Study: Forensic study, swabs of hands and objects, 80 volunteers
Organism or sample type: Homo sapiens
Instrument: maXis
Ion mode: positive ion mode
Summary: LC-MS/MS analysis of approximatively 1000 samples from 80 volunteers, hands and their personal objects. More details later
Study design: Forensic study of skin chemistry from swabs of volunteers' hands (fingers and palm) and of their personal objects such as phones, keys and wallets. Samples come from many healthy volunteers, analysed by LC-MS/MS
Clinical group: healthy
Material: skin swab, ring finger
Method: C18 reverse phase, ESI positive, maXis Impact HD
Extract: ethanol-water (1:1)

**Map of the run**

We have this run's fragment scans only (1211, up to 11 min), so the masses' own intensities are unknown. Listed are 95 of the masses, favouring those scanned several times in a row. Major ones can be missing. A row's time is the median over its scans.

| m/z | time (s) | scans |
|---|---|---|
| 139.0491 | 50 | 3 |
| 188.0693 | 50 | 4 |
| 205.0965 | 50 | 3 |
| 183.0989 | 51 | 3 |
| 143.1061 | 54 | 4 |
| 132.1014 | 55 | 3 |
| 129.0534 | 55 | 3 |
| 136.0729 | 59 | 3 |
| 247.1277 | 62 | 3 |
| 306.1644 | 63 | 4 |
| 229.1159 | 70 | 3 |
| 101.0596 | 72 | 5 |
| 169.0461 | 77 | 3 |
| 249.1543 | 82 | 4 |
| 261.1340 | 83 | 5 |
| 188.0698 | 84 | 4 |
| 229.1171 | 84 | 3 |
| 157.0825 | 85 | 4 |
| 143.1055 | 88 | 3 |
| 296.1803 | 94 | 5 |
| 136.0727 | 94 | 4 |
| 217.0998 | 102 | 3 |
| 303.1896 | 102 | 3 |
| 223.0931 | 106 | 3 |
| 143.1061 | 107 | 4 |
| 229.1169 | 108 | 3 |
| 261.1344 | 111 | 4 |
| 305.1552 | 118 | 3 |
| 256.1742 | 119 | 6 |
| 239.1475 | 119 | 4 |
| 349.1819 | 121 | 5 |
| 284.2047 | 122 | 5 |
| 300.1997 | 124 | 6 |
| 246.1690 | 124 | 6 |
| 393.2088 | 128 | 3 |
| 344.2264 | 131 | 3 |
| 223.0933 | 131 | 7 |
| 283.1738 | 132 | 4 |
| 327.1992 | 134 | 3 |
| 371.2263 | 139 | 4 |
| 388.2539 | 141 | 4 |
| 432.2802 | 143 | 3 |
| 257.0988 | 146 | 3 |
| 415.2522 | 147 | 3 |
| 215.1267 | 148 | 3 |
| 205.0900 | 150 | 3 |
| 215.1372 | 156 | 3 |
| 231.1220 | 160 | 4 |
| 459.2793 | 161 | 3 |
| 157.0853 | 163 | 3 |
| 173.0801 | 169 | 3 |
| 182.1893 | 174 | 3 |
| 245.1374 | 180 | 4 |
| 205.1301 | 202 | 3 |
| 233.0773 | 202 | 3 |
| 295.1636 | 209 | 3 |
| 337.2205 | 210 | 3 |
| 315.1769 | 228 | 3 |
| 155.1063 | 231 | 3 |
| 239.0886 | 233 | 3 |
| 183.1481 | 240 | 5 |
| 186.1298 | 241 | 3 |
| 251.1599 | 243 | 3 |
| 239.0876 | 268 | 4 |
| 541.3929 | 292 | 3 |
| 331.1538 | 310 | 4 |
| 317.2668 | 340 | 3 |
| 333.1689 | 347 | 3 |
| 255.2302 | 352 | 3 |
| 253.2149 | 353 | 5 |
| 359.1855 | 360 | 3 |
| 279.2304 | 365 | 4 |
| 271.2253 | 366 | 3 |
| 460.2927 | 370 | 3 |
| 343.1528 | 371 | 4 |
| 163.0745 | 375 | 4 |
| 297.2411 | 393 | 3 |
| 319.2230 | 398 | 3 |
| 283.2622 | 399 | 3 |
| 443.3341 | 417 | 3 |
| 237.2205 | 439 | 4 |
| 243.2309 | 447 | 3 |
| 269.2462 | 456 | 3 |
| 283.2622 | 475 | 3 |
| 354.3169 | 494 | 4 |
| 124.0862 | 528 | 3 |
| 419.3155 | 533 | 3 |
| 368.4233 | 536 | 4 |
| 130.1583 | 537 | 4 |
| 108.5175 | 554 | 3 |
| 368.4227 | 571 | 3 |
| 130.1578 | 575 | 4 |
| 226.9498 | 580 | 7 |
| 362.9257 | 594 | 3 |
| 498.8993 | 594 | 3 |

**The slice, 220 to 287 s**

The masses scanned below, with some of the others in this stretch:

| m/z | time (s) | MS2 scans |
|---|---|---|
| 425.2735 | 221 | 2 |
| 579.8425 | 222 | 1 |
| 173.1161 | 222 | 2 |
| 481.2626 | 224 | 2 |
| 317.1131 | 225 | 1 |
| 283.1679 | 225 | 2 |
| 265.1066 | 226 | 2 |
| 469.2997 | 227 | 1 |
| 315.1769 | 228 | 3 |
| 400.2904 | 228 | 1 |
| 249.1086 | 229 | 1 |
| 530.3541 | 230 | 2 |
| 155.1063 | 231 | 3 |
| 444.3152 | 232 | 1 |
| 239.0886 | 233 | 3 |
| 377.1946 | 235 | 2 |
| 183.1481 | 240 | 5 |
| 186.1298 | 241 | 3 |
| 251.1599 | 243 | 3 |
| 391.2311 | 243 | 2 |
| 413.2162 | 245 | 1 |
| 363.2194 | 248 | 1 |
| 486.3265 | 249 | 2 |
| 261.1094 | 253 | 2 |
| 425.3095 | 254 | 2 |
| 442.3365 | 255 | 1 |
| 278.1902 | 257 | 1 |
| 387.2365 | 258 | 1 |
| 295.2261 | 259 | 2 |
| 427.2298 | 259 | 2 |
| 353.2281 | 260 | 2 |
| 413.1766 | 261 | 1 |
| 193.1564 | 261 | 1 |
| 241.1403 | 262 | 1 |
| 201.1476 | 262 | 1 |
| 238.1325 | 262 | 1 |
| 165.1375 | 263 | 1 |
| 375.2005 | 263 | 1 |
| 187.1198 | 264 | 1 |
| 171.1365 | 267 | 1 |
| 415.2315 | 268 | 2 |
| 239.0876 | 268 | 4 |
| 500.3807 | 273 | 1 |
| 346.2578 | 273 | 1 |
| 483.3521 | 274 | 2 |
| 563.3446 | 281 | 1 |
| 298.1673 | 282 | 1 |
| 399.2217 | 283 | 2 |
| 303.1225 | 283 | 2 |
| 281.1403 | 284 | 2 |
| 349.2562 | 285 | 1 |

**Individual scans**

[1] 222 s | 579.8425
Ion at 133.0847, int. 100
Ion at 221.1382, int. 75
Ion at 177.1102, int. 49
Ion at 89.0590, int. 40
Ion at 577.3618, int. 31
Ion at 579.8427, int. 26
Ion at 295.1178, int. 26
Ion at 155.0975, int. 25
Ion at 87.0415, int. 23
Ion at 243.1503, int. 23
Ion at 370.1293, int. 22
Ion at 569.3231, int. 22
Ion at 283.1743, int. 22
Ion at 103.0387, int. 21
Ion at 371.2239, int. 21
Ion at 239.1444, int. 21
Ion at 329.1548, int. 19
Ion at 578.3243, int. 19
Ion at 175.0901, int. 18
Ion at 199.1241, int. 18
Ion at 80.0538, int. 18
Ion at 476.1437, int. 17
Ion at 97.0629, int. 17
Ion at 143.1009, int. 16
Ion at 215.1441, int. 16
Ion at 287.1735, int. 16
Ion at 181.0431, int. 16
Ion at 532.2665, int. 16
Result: Fragments with one fitting formula: 103.0387 C4H7O3+, 89.0590 C4H9O2+. Possible markers: 89.0590 (polyethylene glycol unit). No formula scored well. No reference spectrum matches.

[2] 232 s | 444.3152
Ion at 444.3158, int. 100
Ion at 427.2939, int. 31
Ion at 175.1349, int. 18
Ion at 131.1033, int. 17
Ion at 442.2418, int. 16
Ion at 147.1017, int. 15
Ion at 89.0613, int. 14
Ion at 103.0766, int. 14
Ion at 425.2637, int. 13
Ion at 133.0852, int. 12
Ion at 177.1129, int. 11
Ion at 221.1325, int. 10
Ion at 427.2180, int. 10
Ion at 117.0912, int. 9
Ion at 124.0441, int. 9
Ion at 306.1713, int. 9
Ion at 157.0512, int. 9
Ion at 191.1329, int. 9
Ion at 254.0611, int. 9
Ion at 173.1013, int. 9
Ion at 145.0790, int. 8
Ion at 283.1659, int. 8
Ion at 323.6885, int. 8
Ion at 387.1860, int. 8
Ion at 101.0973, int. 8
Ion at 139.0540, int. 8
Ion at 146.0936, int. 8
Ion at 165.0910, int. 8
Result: Best ion formula, uncertain: C20H46NO9+.

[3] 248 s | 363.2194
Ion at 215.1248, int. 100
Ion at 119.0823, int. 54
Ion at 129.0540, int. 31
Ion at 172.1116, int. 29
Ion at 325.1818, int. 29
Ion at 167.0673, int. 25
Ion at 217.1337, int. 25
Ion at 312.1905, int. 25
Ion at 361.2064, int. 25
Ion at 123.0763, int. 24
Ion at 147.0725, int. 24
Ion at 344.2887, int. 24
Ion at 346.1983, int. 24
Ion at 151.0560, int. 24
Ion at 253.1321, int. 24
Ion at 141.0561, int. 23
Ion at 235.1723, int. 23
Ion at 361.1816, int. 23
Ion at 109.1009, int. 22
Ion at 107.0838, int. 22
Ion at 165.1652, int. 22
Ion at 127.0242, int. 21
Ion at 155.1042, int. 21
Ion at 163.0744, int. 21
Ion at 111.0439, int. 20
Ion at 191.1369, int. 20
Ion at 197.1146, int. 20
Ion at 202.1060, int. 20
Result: Fragments with one fitting formula: 172.1116 C12H14N+, 109.1009 C8H13+. No formula scored well. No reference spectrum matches.

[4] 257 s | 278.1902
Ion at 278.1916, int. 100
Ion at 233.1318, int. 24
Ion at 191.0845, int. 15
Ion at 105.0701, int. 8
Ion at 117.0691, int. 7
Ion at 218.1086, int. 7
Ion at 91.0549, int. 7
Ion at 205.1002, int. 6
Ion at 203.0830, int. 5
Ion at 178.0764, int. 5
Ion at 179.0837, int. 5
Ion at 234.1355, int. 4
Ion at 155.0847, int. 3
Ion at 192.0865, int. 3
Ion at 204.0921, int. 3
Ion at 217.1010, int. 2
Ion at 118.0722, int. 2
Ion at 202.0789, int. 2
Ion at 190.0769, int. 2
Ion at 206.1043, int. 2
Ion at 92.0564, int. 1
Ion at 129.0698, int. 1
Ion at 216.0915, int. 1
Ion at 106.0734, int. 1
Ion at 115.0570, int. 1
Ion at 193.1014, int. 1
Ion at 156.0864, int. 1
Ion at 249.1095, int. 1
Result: Ion formula C20H24N+; adduct and structure open. (p = 1.00). Likely class: Dibenzocycloheptenes.
Assigned peaks:
  278.1916 = C20H24N+ precursor
  233.1318 = C18H17+ (C2H7N lost)
  218.1086 = C17H14+•
  205.1002 = C16H13+ (C4H11N lost)
  204.0921 = C16H12+•
  193.1014 = C15H13+ (C5H11N lost)
  191.0845 = C15H11+ (C5H13N lost)
  179.0837 = C14H11+ (C6H13N lost)
  178.0764 = C14H10+•
  155.0847 = C12H11+ (C8H13N lost)
  129.0698 = C10H9+ (C10H15N lost)
  117.0691 = C9H9+ (C11H15N lost)
  105.0701 = C8H9+ (C12H15N lost)
  91.0549 = C7H7+ (C13H17N lost)

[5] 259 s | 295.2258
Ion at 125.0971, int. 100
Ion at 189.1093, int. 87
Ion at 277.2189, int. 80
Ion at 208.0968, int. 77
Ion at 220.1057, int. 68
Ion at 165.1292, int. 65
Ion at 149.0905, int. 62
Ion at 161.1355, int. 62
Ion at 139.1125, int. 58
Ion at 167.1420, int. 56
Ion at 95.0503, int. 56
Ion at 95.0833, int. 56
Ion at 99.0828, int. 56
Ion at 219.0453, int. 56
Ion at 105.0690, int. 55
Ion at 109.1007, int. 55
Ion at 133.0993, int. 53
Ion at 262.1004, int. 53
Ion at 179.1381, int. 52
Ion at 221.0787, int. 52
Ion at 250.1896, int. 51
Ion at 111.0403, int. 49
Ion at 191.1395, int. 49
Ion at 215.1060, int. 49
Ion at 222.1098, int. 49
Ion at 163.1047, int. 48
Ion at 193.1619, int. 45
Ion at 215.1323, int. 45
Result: Ion formula C18H31O3+; adduct and structure open. Much of the strong signal is not assigned to this ion.

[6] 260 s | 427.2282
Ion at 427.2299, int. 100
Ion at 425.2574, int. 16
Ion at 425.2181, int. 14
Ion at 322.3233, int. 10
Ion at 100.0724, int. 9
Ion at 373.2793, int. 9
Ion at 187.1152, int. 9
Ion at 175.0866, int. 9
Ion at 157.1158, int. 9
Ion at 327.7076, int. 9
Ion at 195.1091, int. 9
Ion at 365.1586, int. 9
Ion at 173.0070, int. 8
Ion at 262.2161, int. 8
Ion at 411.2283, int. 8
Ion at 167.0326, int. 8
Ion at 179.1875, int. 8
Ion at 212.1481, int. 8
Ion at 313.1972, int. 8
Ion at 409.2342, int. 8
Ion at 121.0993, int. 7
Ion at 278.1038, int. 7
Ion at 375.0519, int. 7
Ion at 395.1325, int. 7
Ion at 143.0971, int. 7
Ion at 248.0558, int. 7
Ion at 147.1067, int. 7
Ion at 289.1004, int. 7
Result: Ion formula C20H36NaO8+; adduct and structure open. Another ion of the same compound would help confirm this.

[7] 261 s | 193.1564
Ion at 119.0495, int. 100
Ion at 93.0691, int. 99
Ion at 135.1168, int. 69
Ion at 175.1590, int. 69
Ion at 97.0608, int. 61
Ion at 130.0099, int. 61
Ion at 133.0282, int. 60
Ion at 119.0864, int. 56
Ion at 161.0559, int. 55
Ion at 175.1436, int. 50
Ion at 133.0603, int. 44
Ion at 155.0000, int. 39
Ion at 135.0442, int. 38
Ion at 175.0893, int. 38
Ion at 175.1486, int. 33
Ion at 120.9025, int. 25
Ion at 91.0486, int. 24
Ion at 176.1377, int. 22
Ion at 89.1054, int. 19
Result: Fragments with one fitting formula: 135.1168 C10H15+, 93.0691 C7H9+. No formula scored well. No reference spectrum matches.

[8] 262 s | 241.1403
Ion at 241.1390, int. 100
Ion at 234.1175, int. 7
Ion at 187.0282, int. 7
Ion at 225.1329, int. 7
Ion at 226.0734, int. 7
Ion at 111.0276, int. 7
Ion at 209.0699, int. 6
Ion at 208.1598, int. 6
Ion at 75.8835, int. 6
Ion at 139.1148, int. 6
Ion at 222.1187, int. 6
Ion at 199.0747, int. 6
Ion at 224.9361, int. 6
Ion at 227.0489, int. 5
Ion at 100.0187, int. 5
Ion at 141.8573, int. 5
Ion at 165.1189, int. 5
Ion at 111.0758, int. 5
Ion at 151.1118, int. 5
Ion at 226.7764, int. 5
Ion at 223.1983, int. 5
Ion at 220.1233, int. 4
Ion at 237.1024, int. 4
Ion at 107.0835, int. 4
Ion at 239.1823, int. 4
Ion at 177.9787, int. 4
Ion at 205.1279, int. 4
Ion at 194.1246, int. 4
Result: Ion formula C11H22NaO4+; adduct and structure open. Another ion of the same compound would help confirm this.

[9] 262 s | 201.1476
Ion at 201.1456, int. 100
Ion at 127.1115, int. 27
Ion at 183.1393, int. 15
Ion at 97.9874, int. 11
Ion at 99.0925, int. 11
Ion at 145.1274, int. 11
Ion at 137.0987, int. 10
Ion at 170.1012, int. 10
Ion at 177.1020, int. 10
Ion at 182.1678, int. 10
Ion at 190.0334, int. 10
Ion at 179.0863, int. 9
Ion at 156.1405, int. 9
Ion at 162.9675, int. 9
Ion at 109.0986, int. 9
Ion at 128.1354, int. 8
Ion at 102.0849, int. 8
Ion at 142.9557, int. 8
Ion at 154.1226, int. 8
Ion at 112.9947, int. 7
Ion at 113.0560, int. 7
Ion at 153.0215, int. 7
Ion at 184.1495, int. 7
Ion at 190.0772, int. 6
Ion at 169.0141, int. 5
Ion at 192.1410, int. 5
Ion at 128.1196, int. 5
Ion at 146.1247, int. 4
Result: Fragments with one fitting formula: 154.1226 C9H16NO+. No formula scored well. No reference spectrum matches.

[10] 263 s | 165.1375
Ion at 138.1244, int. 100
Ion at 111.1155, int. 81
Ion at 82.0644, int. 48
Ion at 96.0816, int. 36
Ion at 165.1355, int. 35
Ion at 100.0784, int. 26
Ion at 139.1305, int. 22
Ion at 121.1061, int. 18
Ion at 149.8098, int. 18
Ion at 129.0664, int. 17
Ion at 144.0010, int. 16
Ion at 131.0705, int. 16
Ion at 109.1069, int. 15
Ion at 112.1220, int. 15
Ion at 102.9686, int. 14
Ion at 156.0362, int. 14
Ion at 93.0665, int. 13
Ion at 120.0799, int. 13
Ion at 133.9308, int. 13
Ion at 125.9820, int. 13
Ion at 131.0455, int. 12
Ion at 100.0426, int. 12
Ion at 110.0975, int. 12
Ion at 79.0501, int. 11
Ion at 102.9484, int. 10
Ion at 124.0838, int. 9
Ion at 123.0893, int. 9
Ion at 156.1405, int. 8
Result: Best ion formula, uncertain: C10H17N2+. A better scan would help confirm this. Much of the strong signal is not assigned to this ion.

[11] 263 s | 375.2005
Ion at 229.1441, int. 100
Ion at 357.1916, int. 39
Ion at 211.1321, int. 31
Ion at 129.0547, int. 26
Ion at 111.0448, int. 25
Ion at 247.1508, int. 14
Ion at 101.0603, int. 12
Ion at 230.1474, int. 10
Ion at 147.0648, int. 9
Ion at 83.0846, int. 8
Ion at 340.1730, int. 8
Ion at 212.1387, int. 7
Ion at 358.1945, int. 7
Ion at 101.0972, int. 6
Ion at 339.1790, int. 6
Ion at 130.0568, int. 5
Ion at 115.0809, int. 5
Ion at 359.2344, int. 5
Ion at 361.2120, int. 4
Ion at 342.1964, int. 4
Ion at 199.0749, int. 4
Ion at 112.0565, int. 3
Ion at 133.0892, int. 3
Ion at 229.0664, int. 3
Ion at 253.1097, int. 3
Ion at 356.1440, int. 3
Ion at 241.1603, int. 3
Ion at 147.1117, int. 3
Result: C18H31O8+; most likely C18H30O8 as [M+H]+. No structure assigned. (p = 0.88).
Assigned peaks:
  357.1916 = C18H29O7+ (H2O lost)
  339.1790 = C18H27O6+ (2 H2O lost)
  229.1441 = C12H21O4+ (C6H10O4 lost)
  211.1321 = C12H19O3+ (C6H12O5 lost)
  147.0648 = C6H11O4+
  129.0547 = C6H9O3+
  111.0448 = C6H7O2+
  101.0603 = C5H9O2+
  83.0846 = C6H11+
Ranked candidates for C18H30O8 [M+H]+:
  29% C=CC(=O)OCC(O)COCCCCCCOCC(O)COC(=O)C=C
  8% 6-[6-(5-carboxypentanoyloxy)hexoxy]-6-oxohexanoic acid, O=C(O)CCCCC(=O)OCCCCCCOC(=O)CCCCC(=O)O
  3% CC1=C(OC2OC(C)C(O)C(O)C2O)CC(C(C)C(O)C(C)C)OC1=O
  60% not listed

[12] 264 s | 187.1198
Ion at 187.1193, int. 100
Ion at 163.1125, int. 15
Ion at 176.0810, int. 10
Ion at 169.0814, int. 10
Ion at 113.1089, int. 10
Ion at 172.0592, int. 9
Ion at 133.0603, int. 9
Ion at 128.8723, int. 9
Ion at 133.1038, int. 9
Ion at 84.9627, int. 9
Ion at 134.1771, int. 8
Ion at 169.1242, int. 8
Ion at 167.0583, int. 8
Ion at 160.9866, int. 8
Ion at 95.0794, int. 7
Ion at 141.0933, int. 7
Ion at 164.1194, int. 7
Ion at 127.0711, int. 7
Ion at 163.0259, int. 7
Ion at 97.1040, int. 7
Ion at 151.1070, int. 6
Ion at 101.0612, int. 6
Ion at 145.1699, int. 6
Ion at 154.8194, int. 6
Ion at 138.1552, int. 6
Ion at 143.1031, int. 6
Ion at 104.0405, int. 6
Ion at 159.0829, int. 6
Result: Ion formula C10H16N2Na+; adduct and structure open. Another ion of the same compound would help confirm this.

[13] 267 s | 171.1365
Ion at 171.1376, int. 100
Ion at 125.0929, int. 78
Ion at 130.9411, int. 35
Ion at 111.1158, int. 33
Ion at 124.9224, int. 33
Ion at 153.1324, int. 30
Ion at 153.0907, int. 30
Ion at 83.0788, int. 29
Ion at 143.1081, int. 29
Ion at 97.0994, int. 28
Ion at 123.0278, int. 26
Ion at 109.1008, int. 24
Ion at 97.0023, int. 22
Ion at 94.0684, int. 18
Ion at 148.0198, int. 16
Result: Best ion formula, uncertain: C10H19O2+. May be an in-source fragment. Much of the strong signal is not assigned to this ion.

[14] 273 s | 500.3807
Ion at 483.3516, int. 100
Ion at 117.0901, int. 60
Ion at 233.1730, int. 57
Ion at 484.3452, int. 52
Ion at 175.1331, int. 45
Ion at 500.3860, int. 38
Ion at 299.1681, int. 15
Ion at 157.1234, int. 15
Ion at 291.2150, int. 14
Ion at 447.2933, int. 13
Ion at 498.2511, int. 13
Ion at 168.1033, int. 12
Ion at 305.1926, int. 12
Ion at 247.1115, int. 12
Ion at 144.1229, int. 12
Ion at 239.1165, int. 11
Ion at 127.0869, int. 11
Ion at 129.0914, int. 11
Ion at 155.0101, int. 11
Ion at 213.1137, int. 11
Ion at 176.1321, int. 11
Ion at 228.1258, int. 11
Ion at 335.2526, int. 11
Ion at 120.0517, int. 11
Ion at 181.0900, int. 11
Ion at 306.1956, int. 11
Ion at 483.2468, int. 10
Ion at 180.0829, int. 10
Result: Fragments with one fitting formula: 144.1229 C5H14N5+, 129.0914 C7H13O2+, 127.0869 C6H11N2O+. Tentative formulas, best first: C25H50N5O5+ 0.31. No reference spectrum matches.

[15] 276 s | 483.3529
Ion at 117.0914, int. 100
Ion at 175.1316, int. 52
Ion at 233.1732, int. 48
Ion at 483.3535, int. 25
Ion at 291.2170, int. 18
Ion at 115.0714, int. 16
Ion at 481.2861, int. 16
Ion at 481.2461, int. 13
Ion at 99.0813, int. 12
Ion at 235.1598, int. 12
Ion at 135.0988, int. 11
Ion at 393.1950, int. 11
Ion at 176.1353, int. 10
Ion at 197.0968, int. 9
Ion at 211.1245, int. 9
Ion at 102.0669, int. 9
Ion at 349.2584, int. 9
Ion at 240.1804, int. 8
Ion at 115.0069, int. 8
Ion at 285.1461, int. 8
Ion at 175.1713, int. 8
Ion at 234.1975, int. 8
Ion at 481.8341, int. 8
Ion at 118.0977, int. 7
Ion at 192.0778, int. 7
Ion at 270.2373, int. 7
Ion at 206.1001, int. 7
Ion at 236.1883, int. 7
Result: [M+H]+ of C24H50O9, probably PPG (8), CC(O)COC(C)COC(C)COC(C)COC(C)COC(C)COC(C)COC(C)CO. (p = 0.85). Likely class: Organooxygen compounds.
Assigned peaks:
  483.3535 = C24H51O9+ precursor
  349.2584 = C18H37O6+ (C6H14O3 lost)
  291.2170 = C15H31O5+ (C9H20O4 lost)
  233.1732 = C12H25O4+
  197.0968 = C14H13O+
  175.1316 = C9H19O3+
  117.0914 = C6H13O2+
Ranked candidates for C24H50O9 [M+H]+:
  85% PPG (8), CC(O)COC(C)COC(C)COC(C)COC(C)COC(C)COC(C)COC(C)CO
  4% CC(O)COC(C)COC(C)COC(C)COCC(C)OCC(C)OCC(C)OCC(C)O
  11% not listed

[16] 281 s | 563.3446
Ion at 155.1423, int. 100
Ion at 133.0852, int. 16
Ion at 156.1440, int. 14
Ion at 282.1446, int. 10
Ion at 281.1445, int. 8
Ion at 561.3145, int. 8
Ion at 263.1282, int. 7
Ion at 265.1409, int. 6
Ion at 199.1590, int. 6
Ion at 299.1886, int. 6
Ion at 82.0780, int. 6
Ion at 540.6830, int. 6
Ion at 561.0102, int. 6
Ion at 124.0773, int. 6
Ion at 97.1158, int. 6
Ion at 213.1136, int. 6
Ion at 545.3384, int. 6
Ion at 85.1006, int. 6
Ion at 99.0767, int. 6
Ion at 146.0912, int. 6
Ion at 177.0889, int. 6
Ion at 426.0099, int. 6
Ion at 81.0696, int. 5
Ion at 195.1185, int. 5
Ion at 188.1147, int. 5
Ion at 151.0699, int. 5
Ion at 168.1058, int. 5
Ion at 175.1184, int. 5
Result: Fragments with one fitting formula: 146.0912 C5H12N3O2+, 85.1006 C6H13+, 81.0696 C6H9+. No formula scored well. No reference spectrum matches.

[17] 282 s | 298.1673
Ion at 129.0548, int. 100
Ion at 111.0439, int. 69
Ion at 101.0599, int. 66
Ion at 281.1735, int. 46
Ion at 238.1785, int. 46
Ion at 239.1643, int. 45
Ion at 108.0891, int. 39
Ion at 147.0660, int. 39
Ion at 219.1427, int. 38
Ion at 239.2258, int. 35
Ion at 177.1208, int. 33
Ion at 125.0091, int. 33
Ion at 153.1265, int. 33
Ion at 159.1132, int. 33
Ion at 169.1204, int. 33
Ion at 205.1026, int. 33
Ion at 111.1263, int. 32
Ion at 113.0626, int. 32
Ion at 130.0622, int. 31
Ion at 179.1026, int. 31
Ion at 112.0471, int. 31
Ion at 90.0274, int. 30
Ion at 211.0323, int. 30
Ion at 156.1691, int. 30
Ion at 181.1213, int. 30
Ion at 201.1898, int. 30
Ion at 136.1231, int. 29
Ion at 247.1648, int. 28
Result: Fragments with one fitting formula: 101.0599 C5H9O2+. No formula scored well. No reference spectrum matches.

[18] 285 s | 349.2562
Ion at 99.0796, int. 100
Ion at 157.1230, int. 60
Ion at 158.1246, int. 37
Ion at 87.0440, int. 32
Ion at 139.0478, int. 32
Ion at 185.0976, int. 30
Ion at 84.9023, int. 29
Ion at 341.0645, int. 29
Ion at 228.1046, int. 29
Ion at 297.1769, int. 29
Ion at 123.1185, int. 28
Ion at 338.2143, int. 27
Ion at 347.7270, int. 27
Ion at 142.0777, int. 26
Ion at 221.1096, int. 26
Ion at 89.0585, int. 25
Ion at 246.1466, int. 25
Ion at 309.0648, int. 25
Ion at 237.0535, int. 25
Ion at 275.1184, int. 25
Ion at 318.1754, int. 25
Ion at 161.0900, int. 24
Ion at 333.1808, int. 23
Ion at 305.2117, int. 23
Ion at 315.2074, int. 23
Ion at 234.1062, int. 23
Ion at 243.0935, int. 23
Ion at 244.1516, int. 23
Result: Best ion formula, uncertain: C18H37O6+. Much of the strong signal is not assigned to this ion.

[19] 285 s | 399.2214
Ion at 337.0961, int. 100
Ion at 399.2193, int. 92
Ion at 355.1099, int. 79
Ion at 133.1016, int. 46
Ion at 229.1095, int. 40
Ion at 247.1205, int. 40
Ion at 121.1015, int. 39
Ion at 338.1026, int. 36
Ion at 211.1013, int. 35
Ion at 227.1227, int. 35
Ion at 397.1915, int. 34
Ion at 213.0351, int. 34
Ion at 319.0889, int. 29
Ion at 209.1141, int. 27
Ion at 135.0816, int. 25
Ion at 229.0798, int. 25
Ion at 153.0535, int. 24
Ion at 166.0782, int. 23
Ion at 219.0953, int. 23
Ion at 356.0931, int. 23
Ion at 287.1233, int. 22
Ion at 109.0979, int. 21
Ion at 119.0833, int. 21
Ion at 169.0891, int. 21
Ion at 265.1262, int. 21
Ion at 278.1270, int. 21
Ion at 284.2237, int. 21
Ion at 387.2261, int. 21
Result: Fragments with one fitting formula: 133.1016 C10H13+, 121.1015 C9H13+. No formula scored well. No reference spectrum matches.

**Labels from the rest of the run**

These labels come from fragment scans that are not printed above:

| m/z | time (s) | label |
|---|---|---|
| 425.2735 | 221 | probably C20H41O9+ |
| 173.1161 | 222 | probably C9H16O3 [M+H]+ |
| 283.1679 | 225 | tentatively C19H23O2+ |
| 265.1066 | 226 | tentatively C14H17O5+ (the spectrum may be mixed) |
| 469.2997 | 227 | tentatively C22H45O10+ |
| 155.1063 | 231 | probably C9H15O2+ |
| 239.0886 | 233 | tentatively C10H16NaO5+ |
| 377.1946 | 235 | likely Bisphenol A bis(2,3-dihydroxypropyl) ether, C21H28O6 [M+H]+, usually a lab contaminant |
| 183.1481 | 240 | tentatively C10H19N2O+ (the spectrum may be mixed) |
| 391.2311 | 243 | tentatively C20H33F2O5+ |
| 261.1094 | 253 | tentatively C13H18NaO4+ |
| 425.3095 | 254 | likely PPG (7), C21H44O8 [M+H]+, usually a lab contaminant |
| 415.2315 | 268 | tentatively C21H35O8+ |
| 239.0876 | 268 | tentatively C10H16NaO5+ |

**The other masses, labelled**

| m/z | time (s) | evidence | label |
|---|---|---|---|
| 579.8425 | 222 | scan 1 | no label |
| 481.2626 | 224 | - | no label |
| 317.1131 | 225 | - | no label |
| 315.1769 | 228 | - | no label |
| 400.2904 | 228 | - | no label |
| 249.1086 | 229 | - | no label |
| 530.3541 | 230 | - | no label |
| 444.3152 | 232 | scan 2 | tentatively C20H46NO9+ |
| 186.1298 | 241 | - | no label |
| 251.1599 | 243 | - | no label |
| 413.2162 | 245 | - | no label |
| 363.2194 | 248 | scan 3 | no label |
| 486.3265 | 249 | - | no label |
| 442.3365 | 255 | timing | probably [M+NH4]+ of the molecule that gives 425.3095 (likely PPG (7)), usually a lab contaminant |
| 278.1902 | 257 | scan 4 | C20H24N+ |
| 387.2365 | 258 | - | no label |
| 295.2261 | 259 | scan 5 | probably C18H31O3+ (the spectrum may be mixed) |
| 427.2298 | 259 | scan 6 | probably C20H36NaO8+ |
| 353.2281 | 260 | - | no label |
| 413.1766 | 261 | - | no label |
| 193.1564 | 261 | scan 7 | no label |
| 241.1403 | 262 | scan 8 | probably C11H22NaO4+ |
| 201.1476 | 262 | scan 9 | no label |
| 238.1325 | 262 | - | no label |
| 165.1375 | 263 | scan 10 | tentatively C10H17N2+ (the spectrum may be mixed) |
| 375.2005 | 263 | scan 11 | probably C18H30O8 [M+H]+ |
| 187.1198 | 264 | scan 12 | probably C10H16N2Na+ |
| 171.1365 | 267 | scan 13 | tentatively C10H19O2+ (the spectrum may be mixed) |
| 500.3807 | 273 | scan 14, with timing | probably [M+NH4]+ of the molecule that gives 483.3521 (likely PPG (8)), usually a lab contaminant |
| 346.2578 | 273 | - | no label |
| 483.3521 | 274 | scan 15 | likely PPG (8), C24H50O9 [M+H]+, usually a lab contaminant |
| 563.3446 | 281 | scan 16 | no label |
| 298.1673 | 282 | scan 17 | no label |
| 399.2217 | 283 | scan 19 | no label |
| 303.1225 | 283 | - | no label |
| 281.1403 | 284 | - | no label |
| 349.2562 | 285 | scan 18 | tentatively C18H37O6+ (the spectrum may be mixed) |

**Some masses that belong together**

- At 254 s, 2 masses probably come from one molecule, likely PPG (7) (C21H44O8), usually a lab contaminant: 425.3095 [M+H]+ and 442.3365 [M+NH4]+.
- At 274 s, 2 masses probably come from one molecule, likely PPG (8) (C24H50O9), usually a lab contaminant: 483.3521 [M+H]+ and 500.3807 [M+NH4]+.